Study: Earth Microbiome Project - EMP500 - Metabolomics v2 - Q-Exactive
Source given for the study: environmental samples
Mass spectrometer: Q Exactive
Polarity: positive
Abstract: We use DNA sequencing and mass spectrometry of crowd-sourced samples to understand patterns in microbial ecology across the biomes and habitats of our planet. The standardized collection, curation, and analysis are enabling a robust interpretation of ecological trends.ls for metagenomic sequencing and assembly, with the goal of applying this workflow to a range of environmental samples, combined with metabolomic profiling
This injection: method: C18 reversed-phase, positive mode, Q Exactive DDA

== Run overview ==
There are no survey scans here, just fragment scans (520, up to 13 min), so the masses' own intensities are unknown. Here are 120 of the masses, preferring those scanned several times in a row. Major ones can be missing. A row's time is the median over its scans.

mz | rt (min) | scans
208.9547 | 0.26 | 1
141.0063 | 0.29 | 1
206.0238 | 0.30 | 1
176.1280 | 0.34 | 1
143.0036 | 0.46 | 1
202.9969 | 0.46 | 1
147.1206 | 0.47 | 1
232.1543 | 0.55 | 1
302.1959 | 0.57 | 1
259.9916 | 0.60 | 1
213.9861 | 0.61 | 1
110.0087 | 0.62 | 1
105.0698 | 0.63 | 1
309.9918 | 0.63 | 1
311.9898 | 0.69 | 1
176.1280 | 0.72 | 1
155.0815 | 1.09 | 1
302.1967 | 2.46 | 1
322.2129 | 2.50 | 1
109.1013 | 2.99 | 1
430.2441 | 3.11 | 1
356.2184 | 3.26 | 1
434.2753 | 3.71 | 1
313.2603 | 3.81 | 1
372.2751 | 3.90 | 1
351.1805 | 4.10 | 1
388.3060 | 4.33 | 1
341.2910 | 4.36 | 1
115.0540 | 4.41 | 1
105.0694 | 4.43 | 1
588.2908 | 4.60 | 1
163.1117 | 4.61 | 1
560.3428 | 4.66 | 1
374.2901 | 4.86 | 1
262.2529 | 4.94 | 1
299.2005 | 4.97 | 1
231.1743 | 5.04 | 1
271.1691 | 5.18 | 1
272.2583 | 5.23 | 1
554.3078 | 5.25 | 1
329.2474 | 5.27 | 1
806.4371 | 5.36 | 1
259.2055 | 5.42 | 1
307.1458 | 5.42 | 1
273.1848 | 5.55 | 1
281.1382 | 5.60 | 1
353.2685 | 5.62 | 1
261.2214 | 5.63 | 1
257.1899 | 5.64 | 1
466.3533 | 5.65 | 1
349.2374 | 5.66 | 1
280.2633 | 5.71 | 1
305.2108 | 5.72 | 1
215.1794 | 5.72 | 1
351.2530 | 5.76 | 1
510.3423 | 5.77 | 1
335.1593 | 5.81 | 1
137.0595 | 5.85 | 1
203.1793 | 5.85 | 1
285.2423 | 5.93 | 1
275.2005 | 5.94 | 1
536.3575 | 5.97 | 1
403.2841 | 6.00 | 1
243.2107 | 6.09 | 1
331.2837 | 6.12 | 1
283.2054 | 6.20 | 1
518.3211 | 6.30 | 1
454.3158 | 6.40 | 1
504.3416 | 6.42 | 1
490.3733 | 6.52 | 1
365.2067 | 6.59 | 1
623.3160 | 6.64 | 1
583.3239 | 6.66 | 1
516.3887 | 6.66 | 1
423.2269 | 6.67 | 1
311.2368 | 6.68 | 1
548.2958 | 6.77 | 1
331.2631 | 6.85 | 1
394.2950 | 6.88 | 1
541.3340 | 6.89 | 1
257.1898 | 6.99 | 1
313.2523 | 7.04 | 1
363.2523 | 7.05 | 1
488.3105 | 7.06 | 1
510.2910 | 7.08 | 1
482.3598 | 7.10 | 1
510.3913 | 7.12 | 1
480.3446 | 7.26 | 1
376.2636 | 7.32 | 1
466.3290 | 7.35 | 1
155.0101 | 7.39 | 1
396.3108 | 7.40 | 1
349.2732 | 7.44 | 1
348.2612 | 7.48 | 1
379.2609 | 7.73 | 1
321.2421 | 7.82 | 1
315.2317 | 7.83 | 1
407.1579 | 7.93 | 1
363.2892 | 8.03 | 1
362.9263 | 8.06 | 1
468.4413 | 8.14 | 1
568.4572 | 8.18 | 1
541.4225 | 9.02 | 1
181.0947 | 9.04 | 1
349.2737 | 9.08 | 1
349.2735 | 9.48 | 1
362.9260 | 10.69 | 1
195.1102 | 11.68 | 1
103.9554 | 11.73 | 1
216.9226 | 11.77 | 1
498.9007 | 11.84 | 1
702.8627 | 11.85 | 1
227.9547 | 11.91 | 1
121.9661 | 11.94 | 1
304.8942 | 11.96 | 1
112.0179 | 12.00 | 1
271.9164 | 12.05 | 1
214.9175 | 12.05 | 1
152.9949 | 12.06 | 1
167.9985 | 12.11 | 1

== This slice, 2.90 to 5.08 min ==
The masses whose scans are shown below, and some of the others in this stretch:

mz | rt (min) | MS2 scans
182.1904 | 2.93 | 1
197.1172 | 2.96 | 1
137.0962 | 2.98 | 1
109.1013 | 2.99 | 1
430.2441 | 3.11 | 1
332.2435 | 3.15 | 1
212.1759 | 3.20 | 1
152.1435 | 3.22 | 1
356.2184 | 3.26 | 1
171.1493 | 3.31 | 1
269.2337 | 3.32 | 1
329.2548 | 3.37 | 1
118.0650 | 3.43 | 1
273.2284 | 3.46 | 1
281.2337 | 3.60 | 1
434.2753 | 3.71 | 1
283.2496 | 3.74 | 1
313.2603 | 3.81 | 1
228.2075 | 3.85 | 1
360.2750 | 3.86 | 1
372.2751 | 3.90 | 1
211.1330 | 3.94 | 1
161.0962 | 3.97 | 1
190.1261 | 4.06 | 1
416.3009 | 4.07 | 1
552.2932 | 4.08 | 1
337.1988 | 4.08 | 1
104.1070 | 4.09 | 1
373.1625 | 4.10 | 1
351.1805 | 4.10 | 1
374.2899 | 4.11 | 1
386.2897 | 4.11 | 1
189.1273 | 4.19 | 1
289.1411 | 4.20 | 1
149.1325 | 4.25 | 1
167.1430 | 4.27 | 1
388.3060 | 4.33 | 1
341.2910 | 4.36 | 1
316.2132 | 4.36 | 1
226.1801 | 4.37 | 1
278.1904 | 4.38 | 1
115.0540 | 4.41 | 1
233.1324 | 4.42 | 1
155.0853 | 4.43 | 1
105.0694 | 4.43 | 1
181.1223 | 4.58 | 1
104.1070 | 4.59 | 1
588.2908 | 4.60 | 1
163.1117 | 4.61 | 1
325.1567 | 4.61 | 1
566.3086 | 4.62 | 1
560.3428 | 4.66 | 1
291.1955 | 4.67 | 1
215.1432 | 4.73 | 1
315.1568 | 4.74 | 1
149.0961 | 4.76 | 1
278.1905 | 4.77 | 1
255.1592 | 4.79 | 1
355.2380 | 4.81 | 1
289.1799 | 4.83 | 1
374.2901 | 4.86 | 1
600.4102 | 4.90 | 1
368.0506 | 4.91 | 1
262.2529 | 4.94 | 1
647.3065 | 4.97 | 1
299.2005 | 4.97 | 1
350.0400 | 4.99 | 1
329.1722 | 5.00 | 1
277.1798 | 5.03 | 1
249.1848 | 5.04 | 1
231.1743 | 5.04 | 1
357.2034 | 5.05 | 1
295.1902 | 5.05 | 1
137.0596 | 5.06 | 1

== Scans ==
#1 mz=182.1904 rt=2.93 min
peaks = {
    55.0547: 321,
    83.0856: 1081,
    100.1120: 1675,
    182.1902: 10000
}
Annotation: The ion is C12H24N+. Estimated probability 1.00.
Peak assignments: m/z 55.0547 C4H7+; m/z 83.0856 C6H11+ (C6H13N lost); m/z 100.1120 C6H14N+ (C6H10 lost); m/z 182.1902 C12H24N+ (precursor)

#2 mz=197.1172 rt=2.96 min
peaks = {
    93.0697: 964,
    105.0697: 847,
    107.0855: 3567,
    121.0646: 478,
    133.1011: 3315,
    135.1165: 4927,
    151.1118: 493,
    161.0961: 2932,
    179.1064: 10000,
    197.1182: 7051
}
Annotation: C11H16O3, seen as [M+H]+. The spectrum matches Loliolide, CC1(C)CC(O)CC2(C)OC(=O)C=C12 (MSI level 2).
Peak assignments: m/z 93.0697 C7H9+; m/z 105.0697 C8H9+ (C3H8O3 lost); m/z 107.0855 C8H11+ (C3H6O3 lost); m/z 121.0646 C8H9O+ (C3H8O2 lost); m/z 133.1011 C10H13+ (CH2O2 + H2O lost); m/z 135.1165 C10H15+ (CH2O3 lost); m/z 151.1118 C10H15O+ (CH2O2 lost); m/z 161.0961 C11H13O+ (2 H2O lost); m/z 179.1064 C11H15O2+ (H2O lost); m/z 197.1182 C11H17O3+ (precursor)

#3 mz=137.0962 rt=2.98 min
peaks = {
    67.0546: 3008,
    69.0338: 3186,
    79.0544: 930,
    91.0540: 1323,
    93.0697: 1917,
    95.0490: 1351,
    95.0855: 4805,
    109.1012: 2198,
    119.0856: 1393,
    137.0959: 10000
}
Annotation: The ion is C9H13O+. Estimated probability 1.00.
Peak assignments: m/z 67.0546 C5H7+ (C4H6O lost); m/z 69.0338 C4H5O+ (C5H8 lost); m/z 79.0544 C6H7+ (C3H6O lost); m/z 91.0540 C7H7+ (C2H6O lost); m/z 93.0697 C7H9+ (C2H4O lost); m/z 95.0490 C6H7O+ (C3H6 lost); m/z 95.0855 C7H11+ (C2H2O lost); m/z 109.1012 C8H13+ (CO lost); m/z 119.0856 C9H11+ (H2O lost); m/z 137.0959 C9H13O+ (precursor)

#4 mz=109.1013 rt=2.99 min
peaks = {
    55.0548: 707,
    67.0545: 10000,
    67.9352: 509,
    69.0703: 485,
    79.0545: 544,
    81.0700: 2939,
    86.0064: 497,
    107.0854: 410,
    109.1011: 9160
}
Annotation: The ion is C8H13+. Estimated probability 1.00.
Peak assignments: m/z 55.0548 C4H7+ (C4H6 lost); m/z 67.0545 C5H7+ (C3H6 lost); m/z 69.0703 C5H9+ (C3H4 lost); m/z 79.0545 C6H7+ (C2H6 lost); m/z 81.0700 C6H9+ (C2H4 lost); m/z 109.1011 C8H13+ (precursor)

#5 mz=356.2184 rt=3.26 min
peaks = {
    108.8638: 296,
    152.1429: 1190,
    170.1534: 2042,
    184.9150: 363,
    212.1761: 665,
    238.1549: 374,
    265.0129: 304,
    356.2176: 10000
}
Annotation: Tentative composition C17H30N3O5+. A better scan would help confirm this. Estimated probability 0.76.
Peak assignments: m/z 152.1429 C10H18N+; m/z 170.1534 C10H20NO+; m/z 212.1761 C11H22N3O+; m/z 238.1549 C12H20N3O2+; m/z 356.2176 C17H30N3O5+ (precursor)

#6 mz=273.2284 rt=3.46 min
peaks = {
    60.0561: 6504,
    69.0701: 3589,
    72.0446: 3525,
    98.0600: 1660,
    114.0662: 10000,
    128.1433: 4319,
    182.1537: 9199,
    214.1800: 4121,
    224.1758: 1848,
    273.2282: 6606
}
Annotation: Ranked ion formulas (unconfirmed): C13H29N4O2+, score 0.71. The first would be C13H28N4O2 as [M+H]+. Assuming C13H29N4O2+: assigned ions: 224.1758 C12H22N3O+, 214.1800 C12H24NO2+, 182.1537 C11H20NO+, 128.1433 C8H18N+, 114.0662 C4H8N3O+, 98.0600 C5H8NO+, 72.0446 C3H6NO+, 69.0701 C5H9+. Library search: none.

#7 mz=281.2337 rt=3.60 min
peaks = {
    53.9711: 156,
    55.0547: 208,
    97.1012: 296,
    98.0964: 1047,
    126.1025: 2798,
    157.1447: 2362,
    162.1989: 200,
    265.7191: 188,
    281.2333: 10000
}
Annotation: Tentative composition C15H29N4O+. Another ion of the same compound would help confirm this. Estimated probability 0.67.
Peak assignments: m/z 55.0547 C4H7+; m/z 97.1012 C7H13+; m/z 98.0964 C6H12N+; m/z 126.1025 C6H12N3+; m/z 157.1447 C7H17N4+; m/z 281.2333 C15H29N4O+ (precursor)

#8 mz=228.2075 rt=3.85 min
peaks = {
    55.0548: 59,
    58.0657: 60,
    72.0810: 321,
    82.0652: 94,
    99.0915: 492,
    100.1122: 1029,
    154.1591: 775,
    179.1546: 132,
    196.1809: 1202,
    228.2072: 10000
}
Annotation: Ion C12H26N3O+, likely [M+H]+ of C12H25N3O; structure open. Estimated probability 0.71.
Peak assignments: m/z 55.0548 C4H7+; m/z 58.0657 C3H8N+; m/z 72.0810 C4H10N+; m/z 82.0652 C5H8N+; m/z 99.0915 C5H11N2+; m/z 100.1122 C6H14N+; m/z 154.1591 C10H20N+ (C2H6N2O lost); m/z 179.1546 C11H19N2+; m/z 196.1809 C11H22N3+ (CH4O lost); m/z 228.2072 C12H26N3O+ (precursor)

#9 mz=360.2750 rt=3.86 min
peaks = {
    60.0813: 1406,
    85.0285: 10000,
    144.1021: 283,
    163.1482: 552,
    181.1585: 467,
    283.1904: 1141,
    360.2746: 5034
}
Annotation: CAR 12:0;O, C19H37NO5, [M+H]+; acylcarnitine by its class-specific fragments. Only the carbons, unsaturation and extra oxygens of the chain are known.
Peak assignments: m/z 60.0813 C3H10N+; m/z 85.0285 C4H5O2+; m/z 163.1482 C12H19+; m/z 181.1585 C12H21O+; m/z 283.1904 C16H27O4+; m/z 360.2746 C19H38NO5+ (precursor)

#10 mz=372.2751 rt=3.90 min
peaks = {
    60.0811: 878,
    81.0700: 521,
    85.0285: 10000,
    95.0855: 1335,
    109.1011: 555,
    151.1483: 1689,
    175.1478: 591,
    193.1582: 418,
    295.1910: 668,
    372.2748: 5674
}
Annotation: acylcarnitine; CAR 13:1;O; C20H37NO5; [M+H]+. The places of the oxygens and of any double bond are not determined.
Peak assignments: m/z 60.0811 C3H10N+; m/z 81.0700 C6H9+; m/z 85.0285 C4H5O2+; m/z 95.0855 C7H11+; m/z 109.1011 C8H13+; m/z 151.1483 C11H19+; m/z 175.1478 C13H19+; m/z 193.1582 C13H21O+; m/z 295.1910 C17H27O4+; m/z 372.2748 C20H38NO5+ (precursor)

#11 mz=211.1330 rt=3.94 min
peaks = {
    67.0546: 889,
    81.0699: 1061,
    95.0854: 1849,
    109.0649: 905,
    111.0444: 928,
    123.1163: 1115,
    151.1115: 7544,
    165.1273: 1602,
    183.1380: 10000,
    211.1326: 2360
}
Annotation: The ion is C12H19O3+. Estimated probability 1.00.
Peak assignments: m/z 67.0546 C5H7+; m/z 81.0699 C6H9+; m/z 95.0854 C7H11+; m/z 109.0649 C7H9O+; m/z 111.0444 C6H7O2+; m/z 123.1163 C9H15+ (C3H4O3 lost); m/z 151.1115 C10H15O+ (C2H4O2 lost); m/z 165.1273 C11H17O+ (CH2O2 lost); m/z 183.1380 C11H19O2+ (CO lost); m/z 211.1326 C12H19O3+ (precursor)

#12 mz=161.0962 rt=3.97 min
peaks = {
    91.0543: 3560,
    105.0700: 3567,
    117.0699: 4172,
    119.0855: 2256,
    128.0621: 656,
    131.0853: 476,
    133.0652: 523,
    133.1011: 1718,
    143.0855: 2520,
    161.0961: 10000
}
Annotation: The ion is C11H13O+. Estimated probability 1.00.
Peak assignments: m/z 91.0543 C7H7+ (C4H6O lost); m/z 105.0700 C8H9+ (C3H4O lost); m/z 117.0699 C9H9+ (C2H4O lost); m/z 119.0855 C9H11+ (C2H2O lost); m/z 128.0621 C10H8+•; m/z 131.0853 C10H11+ (CH2O lost); m/z 133.0652 C9H9O+ (C2H4 lost); m/z 133.1011 C10H13+ (CO lost); m/z 143.0855 C11H11+ (H2O lost); m/z 161.0961 C11H13O+ (precursor)

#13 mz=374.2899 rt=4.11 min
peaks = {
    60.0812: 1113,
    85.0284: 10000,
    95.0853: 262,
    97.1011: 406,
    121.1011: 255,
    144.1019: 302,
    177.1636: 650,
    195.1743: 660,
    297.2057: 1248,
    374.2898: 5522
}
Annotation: CAR 13:0;O, C20H39NO5, [M+H]+; acylcarnitine by its class-specific fragments. Only the carbons, unsaturation and extra oxygens of the chain are known.
Peak assignments: m/z 60.0812 C3H10N+; m/z 85.0284 C4H5O2+; m/z 97.1011 C7H13+; m/z 177.1636 C13H21+; m/z 195.1743 C13H23O+; m/z 297.2057 C17H29O4+; m/z 374.2898 C20H40NO5+ (precursor)

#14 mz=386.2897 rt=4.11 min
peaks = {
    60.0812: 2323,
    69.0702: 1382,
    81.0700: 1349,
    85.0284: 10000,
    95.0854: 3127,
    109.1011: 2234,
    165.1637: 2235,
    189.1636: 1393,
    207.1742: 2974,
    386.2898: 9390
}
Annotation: acylcarnitine; CAR 14:1;O; C21H39NO5; [M+H]+.
Peak assignments: m/z 60.0812 C3H10N+; m/z 69.0702 C5H9+; m/z 81.0700 C6H9+; m/z 85.0284 C4H5O2+; m/z 95.0854 C7H11+; m/z 109.1011 C8H13+; m/z 165.1637 C12H21+; m/z 189.1636 C14H21+; m/z 207.1742 C14H23O+; m/z 386.2898 C21H40NO5+ (precursor)

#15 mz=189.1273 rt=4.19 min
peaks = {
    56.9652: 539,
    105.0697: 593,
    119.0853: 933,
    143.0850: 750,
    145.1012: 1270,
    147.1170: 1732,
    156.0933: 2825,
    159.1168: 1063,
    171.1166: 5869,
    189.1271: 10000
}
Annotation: The ion is C13H17O+. Estimated probability 1.00.
Peak assignments: m/z 105.0697 C8H9+ (C5H8O lost); m/z 119.0853 C9H11+ (C4H6O lost); m/z 143.0850 C11H11+ (C2H6O lost); m/z 145.1012 C11H13+ (C2H4O lost); m/z 147.1170 C11H15+ (C2H2O lost); m/z 156.0933 C12H12+•; m/z 159.1168 C12H15+ (CH2O lost); m/z 171.1166 C13H15+ (H2O lost); m/z 189.1271 C13H17O+ (precursor)

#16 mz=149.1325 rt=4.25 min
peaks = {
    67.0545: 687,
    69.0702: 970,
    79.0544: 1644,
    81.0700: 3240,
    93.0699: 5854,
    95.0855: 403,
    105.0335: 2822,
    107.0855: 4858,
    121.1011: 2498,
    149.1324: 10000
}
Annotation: The ion is C11H17+. Estimated probability 1.00.
Peak assignments: m/z 67.0545 C5H7+ (C6H10 lost); m/z 69.0702 C5H9+ (C6H8 lost); m/z 79.0544 C6H7+ (C5H10 lost); m/z 81.0700 C6H9+ (C5H8 lost); m/z 93.0699 C7H9+ (C4H8 lost); m/z 95.0855 C7H11+ (C4H6 lost); m/z 107.0855 C8H11+ (C3H6 lost); m/z 121.1011 C9H13+ (C2H4 lost); m/z 149.1324 C11H17+ (precursor)

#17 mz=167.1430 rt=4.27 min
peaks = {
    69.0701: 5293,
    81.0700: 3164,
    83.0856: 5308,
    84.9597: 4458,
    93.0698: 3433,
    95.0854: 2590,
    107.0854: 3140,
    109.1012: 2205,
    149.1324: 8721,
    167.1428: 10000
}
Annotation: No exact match. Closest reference: 12-Hydroxy lauric acid, O=C(O)CCCCCCCCCCCO ([M+H-2H2O]+ 181.1587), shifted by -14.0157 (-CH2). Ion formula C11H19O+. The scaffold is a hypothesis.
Peak assignments: m/z 69.0701 C5H9+ (C6H10O lost); m/z 81.0700 C6H9+ (C5H10O lost); m/z 83.0856 C6H11+ (C5H8O lost); m/z 93.0698 C7H9+ (C4H10O lost); m/z 95.0854 C7H11+ (C4H8O lost); m/z 107.0854 C8H11+ (C3H8O lost); m/z 109.1012 C8H13+ (C3H6O lost); m/z 149.1324 C11H17+ (H2O lost); m/z 167.1428 C11H19O+ (precursor)

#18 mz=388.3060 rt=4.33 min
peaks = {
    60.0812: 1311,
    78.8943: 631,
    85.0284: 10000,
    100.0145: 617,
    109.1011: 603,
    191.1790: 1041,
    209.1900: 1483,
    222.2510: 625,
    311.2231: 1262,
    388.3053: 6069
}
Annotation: acylcarnitine; CAR 14:0;O; C21H41NO5; [M+H]+.
Peak assignments: m/z 60.0812 C3H10N+; m/z 85.0284 C4H5O2+; m/z 109.1011 C8H13+; m/z 191.1790 C14H23+; m/z 209.1900 C14H25O+; m/z 388.3053 C21H42NO5+ (precursor)

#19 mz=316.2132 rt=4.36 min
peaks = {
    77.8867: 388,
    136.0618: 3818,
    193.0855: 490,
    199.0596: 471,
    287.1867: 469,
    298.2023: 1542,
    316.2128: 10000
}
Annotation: Mass differences fit H2O to 298.2023. Ranked ion formulas (unconfirmed): C17H26N5O+, score 0.85. The first would be C17H25N5O as [M+H]+. Assuming C17H26N5O+: assigned product ions: 298.2023 C17H24N5+, 287.1867 C16H23N4O+, 136.0618 C5H6N5+. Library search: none.

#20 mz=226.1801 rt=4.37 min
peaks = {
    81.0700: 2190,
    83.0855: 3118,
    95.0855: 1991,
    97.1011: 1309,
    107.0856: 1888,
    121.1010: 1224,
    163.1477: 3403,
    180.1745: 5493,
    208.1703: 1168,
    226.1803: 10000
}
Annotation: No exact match. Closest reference: FA 13:1;O2 ([M+H-H2O]+ 227.1642), shifted by -0.9840 (+HN -O). Ion formula C13H24NO2+. The scaffold is a hypothesis.
Peak assignments: m/z 81.0700 C6H9+; m/z 83.0855 C6H11+; m/z 95.0855 C7H11+; m/z 97.1011 C7H13+; m/z 107.0856 C8H11+; m/z 121.1010 C9H13+; m/z 163.1477 C12H19+ (CH5NO2 lost); m/z 180.1745 C12H22N+ (CH2O2 lost); m/z 226.1803 C13H24NO2+ (precursor)

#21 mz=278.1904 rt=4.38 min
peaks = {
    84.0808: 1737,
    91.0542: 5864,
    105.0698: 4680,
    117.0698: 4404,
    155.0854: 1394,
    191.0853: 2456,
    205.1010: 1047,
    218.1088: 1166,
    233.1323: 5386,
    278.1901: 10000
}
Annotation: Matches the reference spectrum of Amitriptyline. Formula C20H23N, ion [M+H]+, structure C(CCN(C)C)=C1c2ccccc2CCc2ccccc21. (Dibenzocycloheptenes).
Peak assignments: m/z 84.0808 C5H10N+; m/z 91.0542 C7H7+ benzyl/tropylium; m/z 105.0698 C8H9+; m/z 117.0698 C9H9+; m/z 155.0854 C12H11+; m/z 191.0853 C15H11+ (C5H13N lost); m/z 205.1010 C16H13+ from *C=C1c2ccccc2CCc2ccccc21; m/z 218.1088 C17H14+•; m/z 233.1323 C18H17+ (C2H7N lost); m/z 278.1901 C20H24N+ (precursor)

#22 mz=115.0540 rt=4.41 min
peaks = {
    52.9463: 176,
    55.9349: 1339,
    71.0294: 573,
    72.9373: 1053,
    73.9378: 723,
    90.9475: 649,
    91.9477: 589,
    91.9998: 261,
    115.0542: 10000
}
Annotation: Likely inorganic or metal-containing ion. A better scan would help confirm this. Estimated probability 0.78.

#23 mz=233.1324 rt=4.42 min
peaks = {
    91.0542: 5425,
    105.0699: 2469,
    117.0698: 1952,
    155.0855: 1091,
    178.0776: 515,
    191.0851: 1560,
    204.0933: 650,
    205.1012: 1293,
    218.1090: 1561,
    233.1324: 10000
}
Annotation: The ion is C18H17+. Estimated probability 1.00.
Peak assignments: m/z 91.0542 C7H7+; m/z 105.0699 C8H9+; m/z 117.0698 C9H9+; m/z 155.0855 C12H11+ (C6H6 lost); m/z 191.0851 C15H11+ (C3H6 lost); m/z 204.0933 C16H12+•; m/z 205.1012 C16H13+ (C2H4 lost); m/z 218.1090 C17H14+•; m/z 233.1324 C18H17+ (precursor)

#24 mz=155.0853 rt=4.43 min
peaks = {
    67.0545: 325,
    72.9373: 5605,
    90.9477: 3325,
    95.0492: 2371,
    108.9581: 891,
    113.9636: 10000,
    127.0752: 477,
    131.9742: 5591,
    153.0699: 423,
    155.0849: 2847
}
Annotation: Tentative composition C12H11+. May be an in-source fragment. Much of the strong signal is not assigned to this ion.

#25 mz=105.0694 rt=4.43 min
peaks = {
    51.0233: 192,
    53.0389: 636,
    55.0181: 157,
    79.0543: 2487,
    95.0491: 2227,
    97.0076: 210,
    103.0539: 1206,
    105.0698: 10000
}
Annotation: The ion is C8H9+.

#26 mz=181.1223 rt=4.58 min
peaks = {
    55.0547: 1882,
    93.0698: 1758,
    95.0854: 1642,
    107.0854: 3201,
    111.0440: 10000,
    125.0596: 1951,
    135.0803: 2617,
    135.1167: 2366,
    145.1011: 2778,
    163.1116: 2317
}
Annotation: Ion C11H17O2+, likely [M+H]+ of C11H16O2; structure open. Estimated probability 0.85.
Peak assignments: m/z 55.0547 C4H7+; m/z 93.0698 C7H9+ (C4H8O2 lost); m/z 95.0854 C7H11+ (C4H6O2 lost); m/z 107.0854 C8H11+ (C3H6O2 lost); m/z 111.0440 C6H7O2+ (C5H10 lost); m/z 125.0596 C7H9O2+ (C4H8 lost); m/z 135.0803 C9H11O+ (C2H6O lost); m/z 135.1167 C10H15+ (CH2O2 lost); m/z 145.1011 C11H13+ (2 H2O lost); m/z 163.1116 C11H15O+ (H2O lost)

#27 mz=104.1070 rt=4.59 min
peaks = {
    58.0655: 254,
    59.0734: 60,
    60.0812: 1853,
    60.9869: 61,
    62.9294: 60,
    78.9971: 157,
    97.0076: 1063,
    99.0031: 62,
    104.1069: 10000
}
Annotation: [M]+ of C5H14NO; probably Choline, C[N+](C)(C)CCO or a near isomer. Estimated probability 0.75. Class: Organonitrogen compounds.
Peak assignments: m/z 58.0655 C3H8N+ (C2H6O lost); m/z 60.0812 C3H10N+ (C2H4O lost); m/z 104.1069 C5H14NO+ (precursor)
Ranked candidates for C5H14NO [M]+: Choline, C[N+](C)(C)CCO 50%; none of these 50%

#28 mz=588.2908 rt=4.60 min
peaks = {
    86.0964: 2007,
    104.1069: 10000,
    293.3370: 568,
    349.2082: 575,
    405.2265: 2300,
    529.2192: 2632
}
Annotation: Small ions: 104.1069 C5H14NO+, 86.0964 C5H12N+. Possible markers: 104.1069 (choline), 86.0964 (leucine or isoleucine immonium). Ranked ion formulas (unconfirmed): C30H42N3O9+, score 0.22. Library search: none.

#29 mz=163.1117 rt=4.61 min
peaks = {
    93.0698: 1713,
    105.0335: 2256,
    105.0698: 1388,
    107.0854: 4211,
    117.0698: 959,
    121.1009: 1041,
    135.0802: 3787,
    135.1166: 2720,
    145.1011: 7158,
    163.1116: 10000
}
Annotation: Appears at about the same time as scan 26, and the two masses fit one molecule, C11H16O2, as [M+H]+ there and [M+H-H2O]+ here. That would make the ion C11H15O+.
Peak assignments: m/z 93.0698 C7H9+ (C4H6O lost); m/z 105.0335 C7H5O+ (C4H10 lost); m/z 105.0698 C8H9+ (C3H6O lost); m/z 107.0854 C8H11+ (C3H4O lost); m/z 117.0698 C9H9+ (C2H6O lost); m/z 121.1009 C9H13+ (C2H2O lost); m/z 135.0802 C9H11O+ (C2H4 lost); m/z 135.1166 C10H15+ (CO lost); m/z 145.1011 C11H13+ (H2O lost); m/z 163.1116 C11H15O+ (precursor)

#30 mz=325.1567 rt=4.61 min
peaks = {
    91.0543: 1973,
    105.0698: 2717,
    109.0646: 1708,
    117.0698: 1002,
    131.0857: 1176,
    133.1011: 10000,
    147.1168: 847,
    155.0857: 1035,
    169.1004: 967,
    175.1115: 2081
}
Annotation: Ion C19H21N2O3+, likely [M+H]+ of C19H20N2O3; structure open. Estimated probability 0.73.
Peak assignments: m/z 91.0543 C7H7+; m/z 105.0698 C8H9+; m/z 109.0646 C7H9O+; m/z 117.0698 C9H9+; m/z 131.0857 C10H11+; m/z 133.1011 C10H13+; m/z 147.1168 C11H15+; m/z 155.0857 C12H11+; m/z 169.1004 C13H13+; m/z 175.1115 C12H15O+

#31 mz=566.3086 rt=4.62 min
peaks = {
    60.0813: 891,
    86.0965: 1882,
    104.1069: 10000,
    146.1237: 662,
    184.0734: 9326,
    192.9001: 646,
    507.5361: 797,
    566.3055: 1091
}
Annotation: Tentative composition C26H49NO10P+. Estimated probability 0.63.
Peak assignments: m/z 60.0813 C3H10N+; m/z 86.0965 C5H12N+; m/z 104.1069 C5H14NO+; m/z 184.0734 C5H15NO4P+; m/z 566.3055 C26H49NO10P+ (precursor)

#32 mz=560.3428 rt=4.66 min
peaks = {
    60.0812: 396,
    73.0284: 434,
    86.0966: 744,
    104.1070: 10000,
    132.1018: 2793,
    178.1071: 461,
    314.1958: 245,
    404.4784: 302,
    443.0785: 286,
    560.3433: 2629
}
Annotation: Ranked ion formulas (unconfirmed): C28H50NO10+, score 0.81. Assuming C28H50NO10+: fragments: 178.1071 C7H16NO4+, 73.0284 C3H5O2+. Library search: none.

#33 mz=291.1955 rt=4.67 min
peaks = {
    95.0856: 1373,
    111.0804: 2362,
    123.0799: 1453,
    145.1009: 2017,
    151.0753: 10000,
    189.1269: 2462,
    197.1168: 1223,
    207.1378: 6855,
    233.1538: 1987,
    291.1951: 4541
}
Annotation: The ion is C18H27O3+. Estimated probability 0.99.
Peak assignments: m/z 95.0856 C7H11+; m/z 111.0804 C7H11O+; m/z 123.0799 C8H11O+; m/z 145.1009 C11H13+; m/z 151.0753 C9H11O2+; m/z 189.1269 C13H17O+; m/z 197.1168 C11H17O3+ (C7H10 lost); m/z 207.1378 C13H19O2+ (C5H8O lost); m/z 233.1538 C15H21O2+ (C3H6O lost); m/z 291.1951 C18H27O3+ (precursor)

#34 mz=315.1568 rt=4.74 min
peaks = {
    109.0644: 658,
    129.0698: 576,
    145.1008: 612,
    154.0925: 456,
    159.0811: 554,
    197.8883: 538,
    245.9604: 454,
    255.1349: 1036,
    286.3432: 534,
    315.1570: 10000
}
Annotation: Tentative composition C17H24NaO4+. Estimated probability 0.88.
Peak assignments: m/z 109.0644 C7H9O+; m/z 129.0698 C10H9+; m/z 145.1008 C11H13+; m/z 159.0811 C11H11O+; m/z 255.1349 C15H20NaO2+ (C2H4O2 lost); m/z 315.1570 C17H24NaO4+ (precursor)
Ranked candidates for C17H24O4 [M+Na]+: acetylvalerenolic acid, CC(=O)OC1CC(C)=C2C(C=C(C)C(=O)O)CCC(C)C21 22%; CC(=O)OC1CC2C(C=C(C)CCC=C1C)OC(=O)C2C 10%; isotrichodermin, CC(=O)OC1CC2(C)C3(C)CCC(C)=CC3OC1C21CO1 8%; CC(=O)OC1CC=C(C)CCC2C(C=C1C)OC(=O)C2C 3%; none of these 57%

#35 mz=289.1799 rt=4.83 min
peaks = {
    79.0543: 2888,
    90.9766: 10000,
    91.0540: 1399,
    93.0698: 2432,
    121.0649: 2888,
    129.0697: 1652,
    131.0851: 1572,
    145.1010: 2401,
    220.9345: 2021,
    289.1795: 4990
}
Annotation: The ion is C18H25O3+. Estimated probability 0.98.
Peak assignments: m/z 79.0543 C6H7+; m/z 91.0540 C7H7+; m/z 93.0698 C7H9+; m/z 121.0649 C8H9O+; m/z 129.0697 C10H9+; m/z 131.0851 C10H11+; m/z 145.1010 C11H13+; m/z 289.1795 C18H25O3+ (precursor)

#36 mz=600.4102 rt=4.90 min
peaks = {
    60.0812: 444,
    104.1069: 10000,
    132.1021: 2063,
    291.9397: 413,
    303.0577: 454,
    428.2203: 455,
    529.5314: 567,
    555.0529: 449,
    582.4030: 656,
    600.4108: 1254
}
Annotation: Ranked ion formulas (unconfirmed): C32H58NO9+, score 0.86. The first would be C32H57NO9 as [M+H]+. Assuming C32H58NO9+: assigned product ions: 132.1021 C6H14NO2+, 104.1069 C5H14NO+, 60.0812 C3H10N+. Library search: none.

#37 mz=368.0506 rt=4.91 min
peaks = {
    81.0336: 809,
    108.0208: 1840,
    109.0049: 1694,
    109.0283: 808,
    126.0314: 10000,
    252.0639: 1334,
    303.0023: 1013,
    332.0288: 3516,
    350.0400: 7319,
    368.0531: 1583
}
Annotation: Mass differences fit H2O to 350.0400, 2 H2O to 332.0288. Ranked ion formulas (unconfirmed): C10H20KNO9P+, score 0.86. The first would be C10H20NO9P as [M+K]+. Assuming C10H20KNO9P+: fragments: 350.0400 C10H18KNO8P+, 332.0288 C10H16KNO7P+, 303.0023 C9H13KO7P+, 252.0639 C8H15NO6P+, 109.0283 C6H5O2+, 81.0336 C5H5O+. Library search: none.

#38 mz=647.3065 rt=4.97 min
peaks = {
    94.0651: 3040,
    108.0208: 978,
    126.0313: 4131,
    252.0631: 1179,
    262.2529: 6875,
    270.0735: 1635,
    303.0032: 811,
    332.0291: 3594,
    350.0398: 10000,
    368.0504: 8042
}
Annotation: Small ions: 94.0651 C6H8N+. No formula scored well. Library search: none.

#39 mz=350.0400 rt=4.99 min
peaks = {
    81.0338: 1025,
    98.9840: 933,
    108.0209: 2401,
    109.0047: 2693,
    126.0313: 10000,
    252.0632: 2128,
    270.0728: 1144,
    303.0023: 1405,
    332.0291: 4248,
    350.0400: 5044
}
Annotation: Mass differences fit H2O to 332.0291, HPO3 to 270.0728, H3PO4 to 252.0632. Small ions: 81.0338 C5H5O+. Ranked ion formulas (unconfirmed): C14H14ClNNaO6+, score 0.49. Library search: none.

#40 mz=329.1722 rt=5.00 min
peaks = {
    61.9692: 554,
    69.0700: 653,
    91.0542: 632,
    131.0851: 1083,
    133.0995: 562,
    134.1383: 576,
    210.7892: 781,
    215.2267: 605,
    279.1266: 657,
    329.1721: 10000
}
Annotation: Tentative composition C18H26NaO4+. Estimated probability 0.72.
Peak assignments: m/z 69.0700 C5H9+; m/z 91.0542 C7H7+; m/z 131.0851 C10H11+; m/z 329.1721 C18H26NaO4+ (precursor)

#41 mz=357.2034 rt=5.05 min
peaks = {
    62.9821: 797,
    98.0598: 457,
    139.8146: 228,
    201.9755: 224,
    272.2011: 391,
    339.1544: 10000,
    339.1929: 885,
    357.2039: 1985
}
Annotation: Tentative composition C20H30NaO4+. A better scan would help confirm this. Much of the strong signal is not assigned to this ion.

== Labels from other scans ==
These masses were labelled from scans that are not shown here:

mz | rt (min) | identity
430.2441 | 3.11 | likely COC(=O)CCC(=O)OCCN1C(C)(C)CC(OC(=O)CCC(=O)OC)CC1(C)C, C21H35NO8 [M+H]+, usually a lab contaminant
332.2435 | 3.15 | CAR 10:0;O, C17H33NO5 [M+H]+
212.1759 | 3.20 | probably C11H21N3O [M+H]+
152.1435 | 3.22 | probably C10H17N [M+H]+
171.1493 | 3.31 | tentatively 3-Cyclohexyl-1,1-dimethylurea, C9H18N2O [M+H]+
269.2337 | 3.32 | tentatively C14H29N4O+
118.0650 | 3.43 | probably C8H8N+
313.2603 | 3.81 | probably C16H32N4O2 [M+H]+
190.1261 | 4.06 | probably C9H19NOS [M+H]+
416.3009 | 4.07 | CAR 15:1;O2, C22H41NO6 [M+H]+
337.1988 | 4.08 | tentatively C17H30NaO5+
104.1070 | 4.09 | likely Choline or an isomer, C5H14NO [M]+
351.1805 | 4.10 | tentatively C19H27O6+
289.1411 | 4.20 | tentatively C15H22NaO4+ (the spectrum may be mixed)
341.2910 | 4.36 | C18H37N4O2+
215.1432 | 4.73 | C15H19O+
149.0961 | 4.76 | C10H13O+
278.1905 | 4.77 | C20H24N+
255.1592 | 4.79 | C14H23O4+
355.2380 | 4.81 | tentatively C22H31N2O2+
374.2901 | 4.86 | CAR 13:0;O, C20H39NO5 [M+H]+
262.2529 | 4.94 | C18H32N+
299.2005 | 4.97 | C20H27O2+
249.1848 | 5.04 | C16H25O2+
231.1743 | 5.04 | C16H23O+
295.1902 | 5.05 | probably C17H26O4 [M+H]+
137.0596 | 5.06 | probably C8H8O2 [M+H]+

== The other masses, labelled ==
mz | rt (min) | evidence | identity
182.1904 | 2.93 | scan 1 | C12H24N+
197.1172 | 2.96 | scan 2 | putatively Loliolide, C11H16O3 [M+H]+
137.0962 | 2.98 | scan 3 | C9H13O+
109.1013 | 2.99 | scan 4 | C8H13+
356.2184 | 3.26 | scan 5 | tentatively C17H30N3O5+
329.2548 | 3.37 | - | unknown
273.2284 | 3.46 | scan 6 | unknown
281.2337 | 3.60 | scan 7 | tentatively C15H29N4O+
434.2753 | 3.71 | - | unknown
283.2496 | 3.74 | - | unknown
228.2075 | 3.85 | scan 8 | probably C12H25N3O [M+H]+
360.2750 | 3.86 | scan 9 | CAR 12:0;O, C19H37NO5 [M+H]+
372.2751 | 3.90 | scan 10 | CAR 13:1;O, C20H37NO5 [M+H]+
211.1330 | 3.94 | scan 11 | C12H19O3+
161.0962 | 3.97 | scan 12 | C11H13O+
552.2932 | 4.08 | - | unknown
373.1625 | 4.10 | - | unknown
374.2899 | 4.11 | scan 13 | CAR 13:0;O, C20H39NO5 [M+H]+
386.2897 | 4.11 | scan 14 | CAR 14:1;O, C21H39NO5 [M+H]+
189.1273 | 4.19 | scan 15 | C13H17O+
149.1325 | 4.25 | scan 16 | C11H17+
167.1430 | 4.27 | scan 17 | C11H19O+
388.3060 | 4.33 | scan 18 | CAR 14:0;O, C21H41NO5 [M+H]+
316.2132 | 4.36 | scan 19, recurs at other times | unknown (perhaps background, or a peak's tail)
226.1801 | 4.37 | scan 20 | C13H24NO2+
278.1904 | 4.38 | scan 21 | putatively Amitriptyline, C20H23N [M+H]+
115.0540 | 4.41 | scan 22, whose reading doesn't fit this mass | unknown
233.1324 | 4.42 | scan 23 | C18H17+
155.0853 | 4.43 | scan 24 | tentatively C12H11+ (the spectrum may be mixed)
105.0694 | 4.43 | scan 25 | probably C8H9+
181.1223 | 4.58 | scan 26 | probably C11H16O2 [M+H]+
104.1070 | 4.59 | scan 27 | likely Choline or an isomer, C5H14NO [M]+
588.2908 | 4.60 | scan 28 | unknown
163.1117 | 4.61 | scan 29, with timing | probably [M+H-H2O]+ of the molecule that gives 181.1223 (C11H16O2)
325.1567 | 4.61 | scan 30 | probably C19H20N2O3 [M+H]+
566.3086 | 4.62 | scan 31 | tentatively C26H49NO10P+
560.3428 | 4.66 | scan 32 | unknown
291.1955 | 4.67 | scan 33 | C18H27O3+
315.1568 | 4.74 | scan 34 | tentatively C17H24NaO4+
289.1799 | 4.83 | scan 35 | C18H25O3+
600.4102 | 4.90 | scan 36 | unknown
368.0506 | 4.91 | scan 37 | unknown
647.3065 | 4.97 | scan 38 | unknown
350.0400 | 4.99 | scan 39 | unknown
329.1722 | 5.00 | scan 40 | tentatively C18H26NaO4+
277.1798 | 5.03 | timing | probably [M+H-H2O]+ of the molecule that gives 295.1902 (C17H26O4)
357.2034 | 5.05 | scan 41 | tentatively C20H30NaO4+ (the spectrum may be mixed)

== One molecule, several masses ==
- At 4.58 min, 2 masses probably come from one molecule, C11H16O2: 181.1223 [M+H]+ and 163.1117 [M+H-H2O]+.
- At 5.05 min, 2 masses probably come from one molecule, C17H26O4: 295.1902 [M+H]+ and 277.1798 [M+H-H2O]+.